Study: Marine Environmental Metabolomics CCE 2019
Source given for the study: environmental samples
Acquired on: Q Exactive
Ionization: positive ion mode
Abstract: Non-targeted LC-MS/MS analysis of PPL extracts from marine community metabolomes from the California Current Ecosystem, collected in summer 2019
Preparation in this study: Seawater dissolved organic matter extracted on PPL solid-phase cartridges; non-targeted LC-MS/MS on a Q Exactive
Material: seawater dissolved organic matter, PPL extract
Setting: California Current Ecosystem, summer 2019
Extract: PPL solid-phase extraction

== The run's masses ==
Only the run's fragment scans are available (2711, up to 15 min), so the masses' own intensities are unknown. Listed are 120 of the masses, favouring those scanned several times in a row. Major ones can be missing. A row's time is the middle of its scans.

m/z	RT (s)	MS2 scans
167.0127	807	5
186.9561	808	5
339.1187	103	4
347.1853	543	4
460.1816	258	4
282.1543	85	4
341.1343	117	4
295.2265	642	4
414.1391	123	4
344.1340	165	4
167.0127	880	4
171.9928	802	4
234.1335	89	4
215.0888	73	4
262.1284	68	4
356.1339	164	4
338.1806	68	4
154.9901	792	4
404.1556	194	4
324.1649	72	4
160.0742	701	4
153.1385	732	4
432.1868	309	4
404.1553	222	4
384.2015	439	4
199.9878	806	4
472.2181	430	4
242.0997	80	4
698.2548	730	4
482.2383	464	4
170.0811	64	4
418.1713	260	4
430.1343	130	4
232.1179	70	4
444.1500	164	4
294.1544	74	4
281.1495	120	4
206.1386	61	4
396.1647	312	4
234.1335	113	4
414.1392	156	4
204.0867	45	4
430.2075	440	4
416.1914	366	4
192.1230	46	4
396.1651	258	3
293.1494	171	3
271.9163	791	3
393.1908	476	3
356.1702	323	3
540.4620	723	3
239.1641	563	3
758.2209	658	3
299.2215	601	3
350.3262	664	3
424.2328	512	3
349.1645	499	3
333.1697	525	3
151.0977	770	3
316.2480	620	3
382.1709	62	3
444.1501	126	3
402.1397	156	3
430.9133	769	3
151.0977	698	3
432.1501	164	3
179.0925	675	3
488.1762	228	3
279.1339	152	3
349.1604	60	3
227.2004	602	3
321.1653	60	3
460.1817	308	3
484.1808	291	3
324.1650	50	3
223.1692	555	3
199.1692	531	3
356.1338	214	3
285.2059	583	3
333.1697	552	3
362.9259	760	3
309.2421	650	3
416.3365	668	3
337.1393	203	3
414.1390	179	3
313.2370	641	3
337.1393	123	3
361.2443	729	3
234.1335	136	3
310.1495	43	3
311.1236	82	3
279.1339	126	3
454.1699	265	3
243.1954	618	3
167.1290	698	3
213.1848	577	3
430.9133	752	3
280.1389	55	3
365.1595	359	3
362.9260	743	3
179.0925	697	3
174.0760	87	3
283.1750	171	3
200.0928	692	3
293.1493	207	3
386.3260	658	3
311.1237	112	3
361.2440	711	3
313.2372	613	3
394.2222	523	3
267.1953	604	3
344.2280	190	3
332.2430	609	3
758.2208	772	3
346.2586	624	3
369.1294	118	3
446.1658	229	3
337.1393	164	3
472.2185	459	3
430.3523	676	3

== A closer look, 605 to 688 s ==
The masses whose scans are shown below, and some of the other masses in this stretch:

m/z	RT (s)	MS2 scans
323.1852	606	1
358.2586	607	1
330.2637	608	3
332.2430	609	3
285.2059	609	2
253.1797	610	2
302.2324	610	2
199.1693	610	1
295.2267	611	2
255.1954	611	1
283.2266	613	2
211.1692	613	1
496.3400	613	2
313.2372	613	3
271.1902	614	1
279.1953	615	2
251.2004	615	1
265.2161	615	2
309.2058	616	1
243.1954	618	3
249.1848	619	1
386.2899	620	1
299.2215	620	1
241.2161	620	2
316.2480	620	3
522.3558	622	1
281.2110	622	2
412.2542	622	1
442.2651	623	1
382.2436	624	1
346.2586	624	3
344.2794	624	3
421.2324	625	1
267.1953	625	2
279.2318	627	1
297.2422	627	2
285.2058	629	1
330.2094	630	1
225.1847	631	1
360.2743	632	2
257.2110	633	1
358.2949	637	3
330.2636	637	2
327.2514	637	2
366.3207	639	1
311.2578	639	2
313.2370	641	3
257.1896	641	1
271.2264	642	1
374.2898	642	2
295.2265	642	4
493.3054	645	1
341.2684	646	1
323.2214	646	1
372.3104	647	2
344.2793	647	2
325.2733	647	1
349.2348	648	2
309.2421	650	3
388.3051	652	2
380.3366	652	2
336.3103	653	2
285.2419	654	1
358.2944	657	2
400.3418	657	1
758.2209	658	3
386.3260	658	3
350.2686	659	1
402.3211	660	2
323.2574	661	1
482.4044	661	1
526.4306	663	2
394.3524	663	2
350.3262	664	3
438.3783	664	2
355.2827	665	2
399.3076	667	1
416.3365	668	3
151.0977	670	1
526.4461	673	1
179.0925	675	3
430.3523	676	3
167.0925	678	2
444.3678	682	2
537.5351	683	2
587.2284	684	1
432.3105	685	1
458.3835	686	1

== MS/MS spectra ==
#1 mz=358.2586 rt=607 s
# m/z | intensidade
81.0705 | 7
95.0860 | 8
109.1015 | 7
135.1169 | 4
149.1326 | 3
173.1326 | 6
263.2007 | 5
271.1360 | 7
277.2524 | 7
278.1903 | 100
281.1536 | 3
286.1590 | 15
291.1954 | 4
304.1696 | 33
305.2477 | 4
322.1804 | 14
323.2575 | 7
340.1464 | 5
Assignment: Tentative composition C19H36NO5+.

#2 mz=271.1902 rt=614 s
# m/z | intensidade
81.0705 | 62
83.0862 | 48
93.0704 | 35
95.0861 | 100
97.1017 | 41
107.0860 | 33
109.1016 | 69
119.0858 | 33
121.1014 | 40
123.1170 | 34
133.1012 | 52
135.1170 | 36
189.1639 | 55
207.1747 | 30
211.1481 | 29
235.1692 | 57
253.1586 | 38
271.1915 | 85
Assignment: Ion formula C15H27O4+; adduct and structure open. (p = 0.99).
Peak assignments: 81.0705 C6H9+ | 83.0862 C6H11+ | 93.0704 C7H9+ | 95.0861 C7H11+ | 97.1017 C7H13+ | 107.0860 C8H11+ | 109.1016 C8H13+ | 119.0858 C9H11+ | 121.1014 C9H13+ | 123.1170 C9H15+ | 133.1012 C10H13+ | 135.1170 C10H15+ | 189.1639 C14H21+ | 207.1747 C14H23O+ (CH2O2 + H2O lost) | 235.1692 C15H23O2+ (2 H2O lost) | 271.1915 C15H27O4+ precursor

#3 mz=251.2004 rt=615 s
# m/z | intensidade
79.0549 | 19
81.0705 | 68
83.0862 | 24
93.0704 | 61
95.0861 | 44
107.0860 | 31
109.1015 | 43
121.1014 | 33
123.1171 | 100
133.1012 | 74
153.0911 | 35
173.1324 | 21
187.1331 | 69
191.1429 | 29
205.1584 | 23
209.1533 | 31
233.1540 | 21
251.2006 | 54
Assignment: Ion formula C16H27O2+; adduct and structure open. (p = 1.00).
Peak assignments: 79.0549 C6H7+ | 81.0705 C6H9+ | 83.0862 C6H11+ | 93.0704 C7H9+ | 95.0861 C7H11+ | 107.0860 C8H11+ | 109.1015 C8H13+ | 121.1014 C9H13+ | 123.1171 C9H15+ | 133.1012 C10H13+ | 153.0911 C9H13O2+ (C7H14 lost) | 173.1324 C13H17+ | 191.1429 C13H19O+ (C3H8O lost) | 205.1584 C14H21O+ (C2H6O lost) | 209.1533 C13H21O2+ (C3H6 lost) | 251.2006 C16H27O2+ precursor

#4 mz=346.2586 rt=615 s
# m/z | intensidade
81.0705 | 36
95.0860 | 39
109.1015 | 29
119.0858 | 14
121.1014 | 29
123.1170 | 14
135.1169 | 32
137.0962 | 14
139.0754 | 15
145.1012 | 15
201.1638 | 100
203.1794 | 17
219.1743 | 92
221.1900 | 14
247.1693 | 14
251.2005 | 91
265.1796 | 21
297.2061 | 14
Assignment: Ion C18H36NO5+, likely [M+NH4]+ of C18H32O5; structure open. (p = 0.99).
Peak assignments: 81.0705 C6H9+ | 95.0860 C7H11+ | 109.1015 C8H13+ | 119.0858 C9H11+ | 121.1014 C9H13+ | 123.1170 C9H15+ | 135.1169 C10H15+ | 137.0962 C9H13O+ | 139.0754 C8H11O2+ | 145.1012 C11H13+ | 201.1638 C15H21+ | 203.1794 C15H23+ | 219.1743 C15H23O+ | 221.1900 C15H25O+ | 247.1693 C16H23O2+ | 251.2005 C16H27O2+ | 297.2061 C17H29O4+

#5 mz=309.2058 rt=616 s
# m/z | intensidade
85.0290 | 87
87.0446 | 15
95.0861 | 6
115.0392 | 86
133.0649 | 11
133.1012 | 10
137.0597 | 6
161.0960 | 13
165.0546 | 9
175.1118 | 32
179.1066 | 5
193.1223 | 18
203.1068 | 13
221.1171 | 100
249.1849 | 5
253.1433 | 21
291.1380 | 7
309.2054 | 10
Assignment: Ion formula C18H29O4+; adduct and structure open. (p = 0.97).
Peak assignments: 85.0290 C4H5O2+ | 87.0446 C4H7O2+ | 95.0861 C7H11+ | 115.0392 C5H7O3+ | 133.0649 C9H9O+ | 133.1012 C10H13+ | 137.0597 C8H9O2+ | 161.0960 C11H13O+ | 165.0546 C9H9O3+ | 175.1118 C12H15O+ | 179.1066 C11H15O2+ | 193.1223 C12H17O2+ | 221.1171 C13H17O3+ (C5H12O lost) | 249.1849 C16H25O2+ (C2H4O2 lost) | 253.1433 C14H21O4+ (C4H8 lost) | 309.2054 C18H29O4+ precursor

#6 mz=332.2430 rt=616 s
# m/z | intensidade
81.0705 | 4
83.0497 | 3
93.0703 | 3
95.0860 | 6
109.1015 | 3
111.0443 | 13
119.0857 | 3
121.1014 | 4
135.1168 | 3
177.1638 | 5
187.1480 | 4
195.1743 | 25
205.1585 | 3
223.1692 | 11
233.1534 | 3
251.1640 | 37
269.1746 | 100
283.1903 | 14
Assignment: Ion C17H34NO5+, likely [M+NH4]+ of C17H30O5; structure open. (p = 0.98).
Peak assignments: 95.0860 C7H11+ | 111.0443 C6H7O2+ | 121.1014 C9H13+ | 177.1638 C13H21+ | 195.1743 C13H23O+ | 223.1692 C14H23O2+ | 251.1640 C15H23O3+ | 269.1746 C15H25O4+ | 283.1903 C16H27O4+

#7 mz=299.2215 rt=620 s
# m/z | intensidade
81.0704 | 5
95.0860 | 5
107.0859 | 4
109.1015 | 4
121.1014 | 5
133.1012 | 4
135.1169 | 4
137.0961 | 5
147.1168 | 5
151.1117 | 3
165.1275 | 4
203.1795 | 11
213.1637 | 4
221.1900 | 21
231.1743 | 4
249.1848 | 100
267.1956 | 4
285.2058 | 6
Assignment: A weak lead: FA 16:2;O2 methyl ester, C17H30O4, [M+H]+. (p = 0.55).
Peak assignments: 81.0704 C6H9+ | 95.0860 C7H11+ | 107.0859 C8H11+ | 109.1015 C8H13+ | 121.1014 C9H13+ | 133.1012 C10H13+ | 135.1169 C10H15+ | 137.0961 C9H13O+ | 147.1168 C11H15+ | 203.1795 C15H23+ | 221.1900 C15H25O+ (C2H6O3 lost) | 231.1743 C16H23O+ | 249.1848 C16H25O2+ | 267.1956 C16H27O3+ (CH4O lost)

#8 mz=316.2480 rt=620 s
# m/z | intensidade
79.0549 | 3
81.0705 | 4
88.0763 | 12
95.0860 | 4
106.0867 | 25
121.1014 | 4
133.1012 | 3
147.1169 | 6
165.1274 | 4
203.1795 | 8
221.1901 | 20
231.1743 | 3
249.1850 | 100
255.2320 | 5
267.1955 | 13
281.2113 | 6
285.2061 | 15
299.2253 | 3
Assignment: Elutes with scan 7, and the two masses fit one molecule, C17H30O4, as [M+H]+ there and [M+NH4]+ here. The ion is then C17H34NO4+.
Peak assignments: 95.0860 C7H11+ | 147.1169 C11H15+ | 165.1274 C11H17O+ | 203.1795 C15H23+ | 221.1901 C15H25O+ | 249.1850 C16H25O2+ | 255.2320 C16H31O2+ (CH3NO2 lost) | 267.1955 C16H27O3+ | 281.2113 C17H29O3+ (H2O + NH3 lost) | 285.2061 C16H29O4+ (CH5N lost)

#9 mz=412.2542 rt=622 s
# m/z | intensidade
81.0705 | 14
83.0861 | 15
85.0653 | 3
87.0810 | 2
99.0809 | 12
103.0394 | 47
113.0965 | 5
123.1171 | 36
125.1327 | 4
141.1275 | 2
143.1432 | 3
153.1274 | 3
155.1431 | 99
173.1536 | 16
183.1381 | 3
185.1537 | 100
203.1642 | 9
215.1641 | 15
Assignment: Ion C18H38NO9+, likely [M+NH4]+ of C18H34O9; structure open. (p = 0.96).
Peak assignments: 81.0705 C6H9+ | 83.0861 C6H11+ | 99.0809 C6H11O+ | 103.0394 C4H7O3+ | 113.0965 C7H13O+ | 123.1171 C9H15+ | 155.1431 C10H19O+ | 173.1536 C10H21O2+ | 185.1537 C11H21O2+ | 203.1642 C11H23O3+ | 215.1641 C12H23O3+

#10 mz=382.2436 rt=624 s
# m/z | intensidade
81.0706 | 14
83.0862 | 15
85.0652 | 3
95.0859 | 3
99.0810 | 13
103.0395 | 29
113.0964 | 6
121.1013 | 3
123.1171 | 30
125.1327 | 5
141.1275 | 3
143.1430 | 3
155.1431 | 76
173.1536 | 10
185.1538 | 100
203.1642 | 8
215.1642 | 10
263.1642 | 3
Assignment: Ion C17H36NO8+, likely [M+NH4]+ of C17H32O8; structure open. (p = 0.96).
Peak assignments: 81.0706 C6H9+ | 83.0862 C6H11+ | 99.0810 C6H11O+ | 103.0395 C4H7O3+ | 113.0964 C7H13O+ | 123.1171 C9H15+ | 125.1327 C9H17+ | 155.1431 C10H19O+ | 173.1536 C10H21O2+ | 185.1538 C11H21O2+ | 203.1642 C11H23O3+ | 215.1642 C12H23O3+

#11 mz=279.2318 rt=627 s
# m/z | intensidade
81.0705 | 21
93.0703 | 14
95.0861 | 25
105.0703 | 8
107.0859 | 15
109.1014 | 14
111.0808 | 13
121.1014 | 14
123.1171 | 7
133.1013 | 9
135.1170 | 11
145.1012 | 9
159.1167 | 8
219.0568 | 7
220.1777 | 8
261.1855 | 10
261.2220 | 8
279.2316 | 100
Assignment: Ion formula C18H31O2+; adduct and structure open. (p = 1.00).
Peak assignments: 81.0705 C6H9+ | 93.0703 C7H9+ | 95.0861 C7H11+ | 105.0703 C8H9+ | 107.0859 C8H11+ | 109.1014 C8H13+ | 111.0808 C7H11O+ | 121.1014 C9H13+ | 123.1171 C9H15+ | 133.1013 C10H13+ | 135.1170 C10H15+ | 145.1012 C11H13+ | 261.2220 C18H29O+ (H2O lost) | 279.2316 C18H31O2+ precursor

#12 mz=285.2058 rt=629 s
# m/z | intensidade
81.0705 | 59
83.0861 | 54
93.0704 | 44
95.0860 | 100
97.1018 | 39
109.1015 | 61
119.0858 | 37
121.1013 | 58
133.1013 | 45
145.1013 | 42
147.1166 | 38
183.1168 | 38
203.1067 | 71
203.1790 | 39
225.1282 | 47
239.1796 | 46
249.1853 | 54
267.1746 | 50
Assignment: Ion formula C16H29O4+; adduct and structure open. (p = 1.00).
Peak assignments: 81.0705 C6H9+ | 83.0861 C6H11+ | 93.0704 C7H9+ | 95.0860 C7H11+ | 97.1018 C7H13+ | 109.1015 C8H13+ | 119.0858 C9H11+ | 121.1013 C9H13+ | 133.1013 C10H13+ | 145.1013 C11H13+ | 147.1166 C11H15+ | 183.1168 C14H15+ | 249.1853 C16H25O2+ (2 H2O lost)

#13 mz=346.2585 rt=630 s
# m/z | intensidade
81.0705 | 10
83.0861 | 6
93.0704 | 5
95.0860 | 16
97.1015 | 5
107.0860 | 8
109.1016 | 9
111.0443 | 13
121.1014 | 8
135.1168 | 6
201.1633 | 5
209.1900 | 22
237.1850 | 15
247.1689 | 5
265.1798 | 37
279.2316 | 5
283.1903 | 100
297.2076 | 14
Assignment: Ion C18H36NO5+, likely [M+NH4]+ of C18H32O5; structure open. (p = 0.98).
Peak assignments: 81.0705 C6H9+ | 83.0861 C6H11+ | 93.0704 C7H9+ | 95.0860 C7H11+ | 97.1015 C7H13+ | 107.0860 C8H11+ | 109.1016 C8H13+ | 111.0443 C6H7O2+ | 121.1014 C9H13+ | 135.1168 C10H15+ | 209.1900 C14H25O+ | 237.1850 C15H25O2+ | 265.1798 C16H25O3+ | 283.1903 C16H27O4+ | 297.2076 C17H29O4+

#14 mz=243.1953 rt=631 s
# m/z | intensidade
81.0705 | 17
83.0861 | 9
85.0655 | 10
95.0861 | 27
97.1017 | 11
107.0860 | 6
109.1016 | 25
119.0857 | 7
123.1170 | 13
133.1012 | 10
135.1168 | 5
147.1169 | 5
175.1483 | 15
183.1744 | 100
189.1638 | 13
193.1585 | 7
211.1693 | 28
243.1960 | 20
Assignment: Ion formula C14H27O3+; adduct and structure open. (p = 1.00).
Peak assignments: 81.0705 C6H9+ | 83.0861 C6H11+ | 85.0655 C5H9O+ | 95.0861 C7H11+ | 97.1017 C7H13+ | 107.0860 C8H11+ | 109.1016 C8H13+ | 119.0857 C9H11+ | 123.1170 C9H15+ | 133.1012 C10H13+ | 147.1169 C11H15+ | 175.1483 C13H19+ | 183.1744 C12H23O+ (C2H4O2 lost) | 189.1638 C14H21+ (3 H2O lost) | 193.1585 C13H21O+ | 211.1693 C13H23O2+ (CH4O lost) | 243.1960 C14H27O3+ precursor

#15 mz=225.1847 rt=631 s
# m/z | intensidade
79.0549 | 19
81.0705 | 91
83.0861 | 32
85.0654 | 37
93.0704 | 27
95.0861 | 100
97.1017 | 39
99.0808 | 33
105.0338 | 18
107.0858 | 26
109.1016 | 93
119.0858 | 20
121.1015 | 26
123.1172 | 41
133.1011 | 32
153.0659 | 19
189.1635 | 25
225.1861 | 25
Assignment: Ion formula C14H25O2+; adduct and structure open. (p = 1.00).
Peak assignments: 79.0549 C6H7+ | 81.0705 C6H9+ | 83.0861 C6H11+ | 85.0654 C5H9O+ | 93.0704 C7H9+ | 95.0861 C7H11+ | 97.1017 C7H13+ | 99.0808 C6H11O+ | 107.0858 C8H11+ | 109.1016 C8H13+ | 119.0858 C9H11+ | 121.1015 C9H13+ | 123.1172 C9H15+ | 189.1635 C14H21+ (2 H2O lost) | 225.1861 C14H25O2+ precursor

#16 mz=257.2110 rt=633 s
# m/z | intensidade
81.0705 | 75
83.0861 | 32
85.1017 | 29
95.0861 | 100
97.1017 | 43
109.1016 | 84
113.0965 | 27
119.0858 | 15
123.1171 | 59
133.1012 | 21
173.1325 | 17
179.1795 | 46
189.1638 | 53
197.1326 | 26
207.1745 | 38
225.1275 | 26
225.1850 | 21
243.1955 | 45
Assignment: Ion C15H29O3+, likely [M+H]+ of C15H28O3; structure open. (p = 0.95).
Peak assignments: 81.0705 C6H9+ | 83.0861 C6H11+ | 85.1017 C6H13+ | 95.0861 C7H11+ | 97.1017 C7H13+ | 109.1016 C8H13+ | 113.0965 C7H13O+ | 119.0858 C9H11+ | 123.1171 C9H15+ | 133.1012 C10H13+ | 173.1325 C13H17+ | 179.1795 C13H23+ (C2H6O3 lost) | 189.1638 C14H21+ | 207.1745 C14H23O+ | 225.1850 C14H25O2+ (CH4O lost) | 243.1955 C14H27O3+ (CH2 lost)
Candidates for C15H28O3 [M+H]+, with the chance of each: methyl 12-oxotetradecanoate, CCC(=O)CCCCCCCCCCC(=O)OC: 0.15 | none of these: 0.85

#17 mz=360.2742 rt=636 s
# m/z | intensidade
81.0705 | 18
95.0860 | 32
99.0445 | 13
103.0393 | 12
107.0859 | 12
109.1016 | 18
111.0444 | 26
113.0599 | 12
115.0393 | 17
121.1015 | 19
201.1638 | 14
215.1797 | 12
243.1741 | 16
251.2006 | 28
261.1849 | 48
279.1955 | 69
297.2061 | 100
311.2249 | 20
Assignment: Ion C19H38NO5+, likely [M+NH4]+ of C19H34O5; structure open. (p = 0.94).
Peak assignments: 81.0705 C6H9+ | 95.0860 C7H11+ | 99.0445 C5H7O2+ | 103.0393 C4H7O3+ | 107.0859 C8H11+ | 109.1016 C8H13+ | 111.0444 C6H7O2+ | 113.0599 C6H9O2+ | 115.0393 C5H7O3+ | 121.1015 C9H13+ | 215.1797 C16H23+ | 251.2006 C16H27O2+ | 261.1849 C17H25O2+ | 279.1955 C17H27O3+ | 297.2061 C17H29O4+

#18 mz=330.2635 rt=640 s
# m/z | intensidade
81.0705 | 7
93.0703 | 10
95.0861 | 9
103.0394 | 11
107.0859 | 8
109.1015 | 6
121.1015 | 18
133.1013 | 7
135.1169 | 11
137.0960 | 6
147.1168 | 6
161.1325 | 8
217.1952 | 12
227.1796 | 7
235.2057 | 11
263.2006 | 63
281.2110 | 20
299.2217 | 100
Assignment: Ion formula C18H36NO4+; adduct and structure open. (p = 1.00).
Peak assignments: 81.0705 C6H9+ | 93.0703 C7H9+ | 95.0861 C7H11+ | 103.0394 C4H7O3+ | 107.0859 C8H11+ | 109.1015 C8H13+ | 121.1015 C9H13+ | 133.1013 C10H13+ | 135.1169 C10H15+ | 137.0960 C9H13O+ | 147.1168 C11H15+ | 161.1325 C12H17+ | 217.1952 C16H25+ | 227.1796 C17H23+ | 235.2057 C16H27O+ | 263.2006 C17H27O2+ | 281.2110 C17H29O3+ | 299.2217 C17H31O4+ (CH5N lost)

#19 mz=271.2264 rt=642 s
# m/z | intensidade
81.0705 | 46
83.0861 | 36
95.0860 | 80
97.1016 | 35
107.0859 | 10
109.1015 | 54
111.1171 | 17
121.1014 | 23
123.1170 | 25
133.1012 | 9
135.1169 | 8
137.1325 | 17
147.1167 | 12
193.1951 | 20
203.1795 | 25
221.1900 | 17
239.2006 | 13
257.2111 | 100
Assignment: Ion formula C16H31O3+; adduct and structure open. (p = 1.00). Likely class: Fatty Acyls.
Peak assignments: 81.0705 C6H9+ | 83.0861 C6H11+ | 95.0860 C7H11+ | 97.1016 C7H13+ | 107.0859 C8H11+ | 109.1015 C8H13+ | 111.1171 C8H15+ | 121.1014 C9H13+ | 123.1170 C9H15+ | 133.1012 C10H13+ | 135.1169 C10H15+ | 137.1325 C10H17+ | 147.1167 C11H15+ | 193.1951 C14H25+ (C2H6O3 lost) | 203.1795 C15H23+ | 221.1900 C15H25O+ | 239.2006 C15H27O2+ (CH4O lost) | 257.2111 C15H29O3+ (CH2 lost)

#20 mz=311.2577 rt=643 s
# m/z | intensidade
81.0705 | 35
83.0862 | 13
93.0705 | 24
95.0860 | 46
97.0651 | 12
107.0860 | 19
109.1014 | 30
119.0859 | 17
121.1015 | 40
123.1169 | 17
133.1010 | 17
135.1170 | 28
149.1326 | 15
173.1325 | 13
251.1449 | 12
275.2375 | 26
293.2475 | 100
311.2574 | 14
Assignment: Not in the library, but it fragments like FA 20:2 offset by +1.9793 = +O -CH2. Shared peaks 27, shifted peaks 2. Likely C19H34O3, observed as [M+H]+. The formula is firmer than the structure.
Peak assignments: 81.0705 C6H9+ | 83.0862 C6H11+ | 93.0705 C7H9+ | 95.0860 C7H11+ | 97.0651 C6H9O+ | 107.0860 C8H11+ | 109.1014 C8H13+ | 119.0859 C9H11+ | 121.1015 C9H13+ | 123.1169 C9H15+ | 133.1010 C10H13+ | 135.1170 C10H15+ | 149.1326 C11H17+ | 275.2375 C19H31O+ (2 H2O lost) | 293.2475 C19H33O2+ (H2O lost) | 311.2574 C19H35O3+ precursor

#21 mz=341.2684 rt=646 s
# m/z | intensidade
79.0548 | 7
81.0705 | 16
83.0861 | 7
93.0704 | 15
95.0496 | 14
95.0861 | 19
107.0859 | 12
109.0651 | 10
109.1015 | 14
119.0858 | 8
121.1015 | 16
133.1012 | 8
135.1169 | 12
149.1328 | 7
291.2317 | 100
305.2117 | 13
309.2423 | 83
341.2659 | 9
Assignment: Ion C20H37O4+, likely [M+H]+ of C20H36O4; structure open. (p = 0.95).
Peak assignments: 79.0548 C6H7+ | 81.0705 C6H9+ | 83.0861 C6H11+ | 93.0704 C7H9+ | 95.0496 C6H7O+ | 95.0861 C7H11+ | 107.0859 C8H11+ | 109.0651 C7H9O+ | 109.1015 C8H13+ | 119.0858 C9H11+ | 121.1015 C9H13+ | 133.1012 C10H13+ | 135.1169 C10H15+ | 149.1328 C11H17+ | 291.2317 C19H31O2+ | 309.2423 C19H33O3+ (CH4O lost) | 341.2659 C20H37O4+ precursor

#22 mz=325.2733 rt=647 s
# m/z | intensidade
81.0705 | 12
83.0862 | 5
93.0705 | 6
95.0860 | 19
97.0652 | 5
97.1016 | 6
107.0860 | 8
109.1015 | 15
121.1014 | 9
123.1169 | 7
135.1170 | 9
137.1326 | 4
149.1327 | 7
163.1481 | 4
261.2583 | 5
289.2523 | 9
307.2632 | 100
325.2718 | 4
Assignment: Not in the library, but it fragments like FA 18:2;O offset by +28.0313 = +C2H4. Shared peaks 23, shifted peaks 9. So [M+H]+ of C20H36O3. Treat the relationship as a lead only.
Peak assignments: 81.0705 C6H9+ | 83.0862 C6H11+ | 93.0705 C7H9+ | 95.0860 C7H11+ | 97.1016 C7H13+ | 107.0860 C8H11+ | 109.1015 C8H13+ | 121.1014 C9H13+ | 123.1169 C9H15+ | 135.1170 C10H15+ | 137.1326 C10H17+ | 149.1327 C11H17+ | 163.1481 C12H19+ | 261.2583 C19H33+ (CH2O2 + H2O lost) | 307.2632 C20H35O2+ (H2O lost) | 325.2718 C20H37O3+ precursor

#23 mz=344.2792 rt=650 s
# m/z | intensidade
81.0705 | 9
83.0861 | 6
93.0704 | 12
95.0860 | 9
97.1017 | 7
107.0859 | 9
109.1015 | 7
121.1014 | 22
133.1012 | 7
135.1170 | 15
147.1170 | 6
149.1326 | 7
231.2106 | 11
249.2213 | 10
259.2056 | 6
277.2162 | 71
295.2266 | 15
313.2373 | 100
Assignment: Ion formula C19H38NO4+; adduct and structure open. (p = 1.00).
Peak assignments: 81.0705 C6H9+ | 83.0861 C6H11+ | 93.0704 C7H9+ | 95.0860 C7H11+ | 97.1017 C7H13+ | 107.0859 C8H11+ | 109.1015 C8H13+ | 121.1014 C9H13+ | 133.1012 C10H13+ | 135.1170 C10H15+ | 147.1170 C11H15+ | 149.1326 C11H17+ | 231.2106 C17H27+ | 249.2213 C17H29O+ | 259.2056 C18H27O+ | 277.2162 C18H29O2+ | 295.2266 C18H31O3+ | 313.2373 C18H33O4+ (CH5N lost)

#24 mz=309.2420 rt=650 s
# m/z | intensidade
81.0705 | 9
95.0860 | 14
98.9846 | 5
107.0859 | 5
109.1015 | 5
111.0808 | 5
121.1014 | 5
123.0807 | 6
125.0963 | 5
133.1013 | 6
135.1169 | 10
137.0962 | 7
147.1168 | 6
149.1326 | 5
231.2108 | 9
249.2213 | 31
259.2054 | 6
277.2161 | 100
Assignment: Ion formula C19H33O3+; adduct and structure open. (p = 0.99). Likely class: Fatty Acyls.
Peak assignments: 81.0705 C6H9+ | 95.0860 C7H11+ | 107.0859 C8H11+ | 109.1015 C8H13+ | 111.0808 C7H11O+ | 121.1014 C9H13+ | 123.0807 C8H11O+ | 125.0963 C8H13O+ | 133.1013 C10H13+ | 135.1169 C10H15+ | 137.0962 C9H13O+ | 147.1168 C11H15+ | 149.1326 C11H17+ | 231.2108 C17H27+ (C2H6O3 lost) | 249.2213 C17H29O+ (C2H4O2 lost) | 277.2161 C18H29O2+ (CH4O lost)

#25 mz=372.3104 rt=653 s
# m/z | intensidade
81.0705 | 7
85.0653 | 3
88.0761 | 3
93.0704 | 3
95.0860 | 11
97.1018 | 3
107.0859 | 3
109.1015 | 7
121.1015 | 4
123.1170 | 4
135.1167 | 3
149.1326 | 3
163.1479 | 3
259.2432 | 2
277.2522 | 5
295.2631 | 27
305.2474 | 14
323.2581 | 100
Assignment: Ion formula C21H42NO4+; adduct and structure open. (p = 1.00).
Peak assignments: 81.0705 C6H9+ | 95.0860 C7H11+ | 109.1015 C8H13+ | 121.1015 C9H13+ | 295.2631 C19H35O2+ (C2H7NO2 lost) | 305.2474 C20H33O2+ | 323.2581 C20H35O3+

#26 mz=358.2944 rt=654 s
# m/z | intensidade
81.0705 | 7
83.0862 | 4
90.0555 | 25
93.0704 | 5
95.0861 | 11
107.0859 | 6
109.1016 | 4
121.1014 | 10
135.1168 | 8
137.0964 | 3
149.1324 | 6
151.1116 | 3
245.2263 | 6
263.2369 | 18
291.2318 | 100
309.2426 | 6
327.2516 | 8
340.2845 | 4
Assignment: Ion formula C20H40NO4+; adduct and structure open. (p = 1.00).
Peak assignments: 81.0705 C6H9+ | 93.0704 C7H9+ | 95.0861 C7H11+ | 107.0859 C8H11+ | 121.1014 C9H13+ | 135.1168 C10H15+ | 149.1324 C11H17+ | 245.2263 C18H29+ | 263.2369 C18H31O+ | 291.2318 C19H31O2+ | 309.2426 C19H33O3+

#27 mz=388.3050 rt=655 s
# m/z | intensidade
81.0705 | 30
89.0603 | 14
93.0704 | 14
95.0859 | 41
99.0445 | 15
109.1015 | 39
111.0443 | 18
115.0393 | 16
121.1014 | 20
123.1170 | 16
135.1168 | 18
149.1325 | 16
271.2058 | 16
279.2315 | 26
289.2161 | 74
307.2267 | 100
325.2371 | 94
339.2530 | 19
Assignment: Ion C21H42NO5+, likely [M+NH4]+ of C21H38O5; structure open. (p = 0.97).
Peak assignments: 81.0705 C6H9+ | 93.0704 C7H9+ | 95.0859 C7H11+ | 99.0445 C5H7O2+ | 109.1015 C8H13+ | 111.0443 C6H7O2+ | 115.0393 C5H7O3+ | 121.1014 C9H13+ | 123.1170 C9H15+ | 135.1168 C10H15+ | 149.1325 C11H17+ | 271.2058 C19H27O+ | 289.2161 C19H29O2+ | 307.2267 C19H31O3+ | 339.2530 C20H35O4+

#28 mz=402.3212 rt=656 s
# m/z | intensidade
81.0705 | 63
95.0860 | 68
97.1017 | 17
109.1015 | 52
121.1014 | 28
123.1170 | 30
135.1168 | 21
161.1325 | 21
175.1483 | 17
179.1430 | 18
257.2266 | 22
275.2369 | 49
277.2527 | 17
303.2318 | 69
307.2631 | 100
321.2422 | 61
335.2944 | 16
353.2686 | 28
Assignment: Ion C22H44NO5+, likely [M+NH4]+ of C22H40O5; structure open. (p = 0.97).
Peak assignments: 81.0705 C6H9+ | 95.0860 C7H11+ | 97.1017 C7H13+ | 109.1015 C8H13+ | 121.1014 C9H13+ | 123.1170 C9H15+ | 135.1168 C10H15+ | 161.1325 C12H17+ | 175.1483 C13H19+ | 179.1430 C12H19O+ | 257.2266 C19H29+ | 275.2369 C19H31O+ | 277.2527 C19H33O+ | 303.2318 C20H31O2+ | 307.2631 C20H35O2+ | 353.2686 C21H37O4+

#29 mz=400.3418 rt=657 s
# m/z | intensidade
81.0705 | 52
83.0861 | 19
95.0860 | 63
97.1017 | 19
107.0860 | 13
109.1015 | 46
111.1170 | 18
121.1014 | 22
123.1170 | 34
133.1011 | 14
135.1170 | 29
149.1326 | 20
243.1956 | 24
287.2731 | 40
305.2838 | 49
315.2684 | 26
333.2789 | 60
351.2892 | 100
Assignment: Ion C23H46NO4+, likely [M+NH4]+ of C23H42O4; structure open. (p = 0.99).
Peak assignments: 81.0705 C6H9+ | 83.0861 C6H11+ | 95.0860 C7H11+ | 97.1017 C7H13+ | 107.0860 C8H11+ | 109.1015 C8H13+ | 111.1170 C8H15+ | 121.1014 C9H13+ | 123.1170 C9H15+ | 133.1011 C10H13+ | 135.1170 C10H15+ | 149.1326 C11H17+ | 243.1956 C14H27O3+ | 305.2838 C21H37O+ | 315.2684 C22H35O+ | 333.2789 C22H37O2+ | 351.2892 C22H39O3+

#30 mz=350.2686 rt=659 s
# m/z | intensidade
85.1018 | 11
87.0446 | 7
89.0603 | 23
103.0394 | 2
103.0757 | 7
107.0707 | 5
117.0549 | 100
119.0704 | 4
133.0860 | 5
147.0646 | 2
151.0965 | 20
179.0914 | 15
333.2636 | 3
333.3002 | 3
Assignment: Ion formula C21H36NO3+; adduct and structure open. (p = 0.93).
Peak assignments: 85.1018 C6H13+ | 87.0446 C4H7O2+ | 103.0757 C5H11O2+ | 107.0707 C4H11O3+ | 117.0549 C5H9O3+

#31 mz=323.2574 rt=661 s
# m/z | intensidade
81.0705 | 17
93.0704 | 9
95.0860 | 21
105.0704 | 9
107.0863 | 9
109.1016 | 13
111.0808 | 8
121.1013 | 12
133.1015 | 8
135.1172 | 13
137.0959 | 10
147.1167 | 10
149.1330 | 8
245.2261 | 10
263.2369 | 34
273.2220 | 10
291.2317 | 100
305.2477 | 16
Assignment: Ion formula C20H35O3+; adduct and structure open. (p = 1.00).
Peak assignments: 81.0705 C6H9+ | 93.0704 C7H9+ | 95.0860 C7H11+ | 105.0704 C8H9+ | 107.0863 C8H11+ | 109.1016 C8H13+ | 111.0808 C7H11O+ | 121.1013 C9H13+ | 133.1015 C10H13+ | 135.1172 C10H15+ | 137.0959 C9H13O+ | 147.1167 C11H15+ | 149.1330 C11H17+ | 263.2369 C18H31O+ (C2H4O2 lost) | 273.2220 C19H29O+ | 291.2317 C19H31O2+ (CH4O lost) | 305.2477 C20H33O2+ (H2O lost)

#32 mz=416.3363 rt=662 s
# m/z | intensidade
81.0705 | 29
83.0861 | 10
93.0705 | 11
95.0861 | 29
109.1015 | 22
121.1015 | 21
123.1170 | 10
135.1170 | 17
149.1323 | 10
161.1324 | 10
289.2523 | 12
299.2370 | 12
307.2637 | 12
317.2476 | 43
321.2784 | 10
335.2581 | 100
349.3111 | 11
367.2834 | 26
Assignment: Ion C23H46NO5+, likely [M+NH4]+ of C23H42O5; structure open. (p = 0.96).
Peak assignments: 81.0705 C6H9+ | 83.0861 C6H11+ | 93.0705 C7H9+ | 95.0861 C7H11+ | 109.1015 C8H13+ | 121.1015 C9H13+ | 123.1170 C9H15+ | 135.1170 C10H15+ | 149.1323 C11H17+ | 161.1324 C12H17+ | 299.2370 C21H31O+ | 307.2637 C20H35O2+ | 317.2476 C21H33O2+ | 335.2581 C21H35O3+

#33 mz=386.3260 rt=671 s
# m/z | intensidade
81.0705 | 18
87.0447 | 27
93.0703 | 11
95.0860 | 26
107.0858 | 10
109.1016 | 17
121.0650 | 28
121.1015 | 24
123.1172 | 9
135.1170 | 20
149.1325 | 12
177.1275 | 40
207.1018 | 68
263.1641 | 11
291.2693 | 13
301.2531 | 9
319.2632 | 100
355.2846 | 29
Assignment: Ion formula C22H44NO4+; adduct and structure open. (p = 1.00).
Peak assignments: 81.0705 C6H9+ | 87.0447 C4H7O2+ | 93.0703 C7H9+ | 95.0860 C7H11+ | 107.0858 C8H11+ | 109.1016 C8H13+ | 121.0650 C8H9O+ | 121.1015 C9H13+ | 123.1172 C9H15+ | 135.1170 C10H15+ | 149.1325 C11H17+ | 177.1275 C12H17O+ | 291.2693 C20H35O+ | 301.2531 C21H33O+ | 319.2632 C21H35O2+ | 355.2846 C21H39O4+ (CH5N lost)

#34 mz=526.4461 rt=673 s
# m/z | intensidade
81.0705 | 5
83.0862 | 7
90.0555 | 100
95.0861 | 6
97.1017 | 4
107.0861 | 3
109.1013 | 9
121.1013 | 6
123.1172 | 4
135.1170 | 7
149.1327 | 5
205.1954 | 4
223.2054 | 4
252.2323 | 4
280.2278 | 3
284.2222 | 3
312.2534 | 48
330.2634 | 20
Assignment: Ion C31H60NO5+, likely [M+H]+ of C31H59NO5; structure open. (p = 0.98). Likely class: Carboxylic acids and derivatives.
Peak assignments: 81.0705 C6H9+ | 83.0862 C6H11+ | 90.0555 C3H8NO2+ | 95.0861 C7H11+ | 109.1013 C8H13+ | 121.1013 C9H13+ | 123.1172 C9H15+ | 135.1170 C10H15+ | 149.1327 C11H17+ | 205.1954 C15H25+ | 252.2323 C16H30NO+ | 312.2534 C18H34NO3+

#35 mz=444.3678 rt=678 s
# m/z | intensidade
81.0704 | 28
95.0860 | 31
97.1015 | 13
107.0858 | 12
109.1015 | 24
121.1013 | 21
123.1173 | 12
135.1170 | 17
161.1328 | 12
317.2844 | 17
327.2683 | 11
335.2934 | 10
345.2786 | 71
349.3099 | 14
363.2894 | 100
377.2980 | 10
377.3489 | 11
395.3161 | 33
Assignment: Ion C25H50NO5+, likely [M+NH4]+ of C25H46O5; structure open. (p = 0.99).
Peak assignments: 81.0704 C6H9+ | 95.0860 C7H11+ | 97.1015 C7H13+ | 107.0858 C8H11+ | 109.1015 C8H13+ | 121.1013 C9H13+ | 123.1173 C9H15+ | 135.1170 C10H15+ | 161.1328 C12H17+ | 317.2844 C22H37O+ | 327.2683 C23H35O+ | 345.2786 C23H37O2+ | 349.3099 C23H41O2+ | 363.2894 C23H39O3+ | 395.3161 C24H43O4+

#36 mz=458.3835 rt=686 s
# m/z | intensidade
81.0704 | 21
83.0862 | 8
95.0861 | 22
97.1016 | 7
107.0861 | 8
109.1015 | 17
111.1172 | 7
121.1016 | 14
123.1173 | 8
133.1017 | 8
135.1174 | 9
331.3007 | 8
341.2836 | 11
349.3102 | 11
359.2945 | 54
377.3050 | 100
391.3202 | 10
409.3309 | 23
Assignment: Ion C26H52NO5+, likely [M+NH4]+ of C26H48O5; structure open. (p = 0.99).
Peak assignments: 81.0704 C6H9+ | 83.0862 C6H11+ | 95.0861 C7H11+ | 97.1016 C7H13+ | 107.0861 C8H11+ | 109.1015 C8H13+ | 111.1172 C8H15+ | 121.1016 C9H13+ | 123.1173 C9H15+ | 133.1017 C10H13+ | 135.1174 C10H15+ | 331.3007 C23H39O+ | 349.3102 C23H41O2+ | 359.2945 C24H39O2+ | 377.3050 C24H41O3+

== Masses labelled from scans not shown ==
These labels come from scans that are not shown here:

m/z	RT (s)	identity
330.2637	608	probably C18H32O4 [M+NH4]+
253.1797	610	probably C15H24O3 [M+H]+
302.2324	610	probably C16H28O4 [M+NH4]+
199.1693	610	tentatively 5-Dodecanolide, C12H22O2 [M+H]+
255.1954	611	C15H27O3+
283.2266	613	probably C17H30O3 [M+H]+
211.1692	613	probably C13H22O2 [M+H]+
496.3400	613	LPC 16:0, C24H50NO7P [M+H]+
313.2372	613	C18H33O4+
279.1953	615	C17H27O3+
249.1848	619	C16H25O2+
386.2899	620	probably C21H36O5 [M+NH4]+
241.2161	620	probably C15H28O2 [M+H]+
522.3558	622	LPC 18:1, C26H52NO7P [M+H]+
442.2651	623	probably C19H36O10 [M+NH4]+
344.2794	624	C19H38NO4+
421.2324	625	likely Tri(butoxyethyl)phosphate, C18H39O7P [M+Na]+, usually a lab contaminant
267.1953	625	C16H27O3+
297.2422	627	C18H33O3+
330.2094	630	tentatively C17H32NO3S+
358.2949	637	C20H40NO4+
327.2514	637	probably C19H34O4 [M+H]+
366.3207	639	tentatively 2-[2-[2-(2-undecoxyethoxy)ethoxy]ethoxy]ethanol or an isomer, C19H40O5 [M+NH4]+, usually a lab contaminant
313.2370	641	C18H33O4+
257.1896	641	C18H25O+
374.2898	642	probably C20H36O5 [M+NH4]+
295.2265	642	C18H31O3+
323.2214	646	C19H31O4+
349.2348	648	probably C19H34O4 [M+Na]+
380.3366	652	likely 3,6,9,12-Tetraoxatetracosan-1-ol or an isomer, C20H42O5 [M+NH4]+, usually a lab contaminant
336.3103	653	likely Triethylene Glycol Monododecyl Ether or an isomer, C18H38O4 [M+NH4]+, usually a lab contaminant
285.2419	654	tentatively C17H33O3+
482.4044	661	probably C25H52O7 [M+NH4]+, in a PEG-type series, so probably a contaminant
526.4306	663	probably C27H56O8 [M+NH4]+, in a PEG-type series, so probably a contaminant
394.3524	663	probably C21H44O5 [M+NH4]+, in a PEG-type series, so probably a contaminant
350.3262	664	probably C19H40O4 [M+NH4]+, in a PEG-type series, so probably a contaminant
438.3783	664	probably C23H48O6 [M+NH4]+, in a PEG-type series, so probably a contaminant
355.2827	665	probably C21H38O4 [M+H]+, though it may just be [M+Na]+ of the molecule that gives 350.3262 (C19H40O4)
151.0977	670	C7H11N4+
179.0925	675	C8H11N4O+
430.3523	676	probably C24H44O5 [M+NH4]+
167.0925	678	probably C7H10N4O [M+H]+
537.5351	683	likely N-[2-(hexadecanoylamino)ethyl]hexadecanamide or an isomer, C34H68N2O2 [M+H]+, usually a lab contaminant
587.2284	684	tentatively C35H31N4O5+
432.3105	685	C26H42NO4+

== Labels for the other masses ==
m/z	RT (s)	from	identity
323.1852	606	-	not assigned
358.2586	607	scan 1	tentatively C19H36NO5+
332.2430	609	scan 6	probably C17H30O5 [M+NH4]+
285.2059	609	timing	probably [M+H]+ of the molecule that gives 302.2324 (C16H28O4)
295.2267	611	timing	probably [M+H-H2O]+ of the molecule that gives 330.2637 (C18H32O4)
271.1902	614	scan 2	C15H27O4+
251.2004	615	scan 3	C16H27O2+
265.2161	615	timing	probably [M+H-H2O]+ of the molecule that gives 283.2266 (C17H30O3)
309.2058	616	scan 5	C18H29O4+
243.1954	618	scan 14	C14H27O3+
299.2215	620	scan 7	tentatively FA 16:2;O2 methyl ester, C17H30O4 [M+H]+
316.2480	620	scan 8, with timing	probably [M+NH4]+ of the molecule that gives 299.2215 (tentatively FA 16:2;O2 methyl ester)
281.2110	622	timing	probably [M+H-H2O]+ of the molecule that gives 299.2215 (tentatively FA 16:2;O2 methyl ester)
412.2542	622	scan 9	probably C18H34O9 [M+NH4]+
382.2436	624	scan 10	probably C17H32O8 [M+NH4]+
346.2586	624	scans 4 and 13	probably C18H32O5 [M+NH4]+
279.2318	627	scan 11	C18H31O2+
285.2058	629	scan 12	C16H29O4+
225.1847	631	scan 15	C14H25O2+
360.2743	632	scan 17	probably C19H34O5 [M+NH4]+
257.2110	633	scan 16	probably C15H28O3 [M+H]+
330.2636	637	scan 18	C18H36NO4+
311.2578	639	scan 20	probably C19H34O3 [M+H]+
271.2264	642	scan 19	C16H31O3+
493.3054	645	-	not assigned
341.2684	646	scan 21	probably C20H36O4 [M+H]+
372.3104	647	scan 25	C21H42NO4+
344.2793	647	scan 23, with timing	probably [M+NH4]+ of the molecule that gives 349.2348 (C19H34O4)
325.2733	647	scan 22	probably C20H36O3 [M+H]+
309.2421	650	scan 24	C19H33O3+
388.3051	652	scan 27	probably C21H38O5 [M+NH4]+
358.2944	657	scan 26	C20H40NO4+
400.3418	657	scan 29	probably C23H42O4 [M+NH4]+
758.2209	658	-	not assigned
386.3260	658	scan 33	C22H44NO4+
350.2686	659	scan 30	C21H36NO3+
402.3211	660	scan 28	probably C22H40O5 [M+NH4]+
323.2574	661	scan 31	C20H35O3+
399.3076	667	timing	probably [M+Na]+ of the molecule that gives 394.3524 (C21H44O5), in a PEG-type series, so probably a contaminant
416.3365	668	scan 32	probably C23H42O5 [M+NH4]+
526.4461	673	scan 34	probably C31H59NO5 [M+H]+
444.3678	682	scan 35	probably C25H46O5 [M+NH4]+
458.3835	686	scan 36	probably C26H48O5 [M+NH4]+

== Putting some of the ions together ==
- At 608 s, 2 masses probably come from one molecule, C18H32O4: 330.2637 [M+NH4]+ and 295.2267 [M+H-H2O]+.
- At 610 s, 2 masses probably come from one molecule, C16H28O4: 302.2324 [M+NH4]+ and 285.2059 [M+H]+.
- At 613 s, 2 masses probably come from one molecule, C17H30O3: 283.2266 [M+H]+ and 265.2161 [M+H-H2O]+.
- At 620 s, 3 masses probably come from one molecule, tentatively FA 16:2;O2 methyl ester (C17H30O4): 299.2215 [M+H]+, 316.2480 [M+NH4]+ and 281.2110 [M+H-H2O]+.
- At 648 s, 2 masses probably come from one molecule, C19H34O4: 349.2348 [M+Na]+ and 344.2793 [M+NH4]+.
- At 663 s, 2 masses probably come from one molecule, C21H44O5, in a PEG-type series, so probably a contaminant: 394.3524 [M+NH4]+ and 399.3076 [M+Na]+.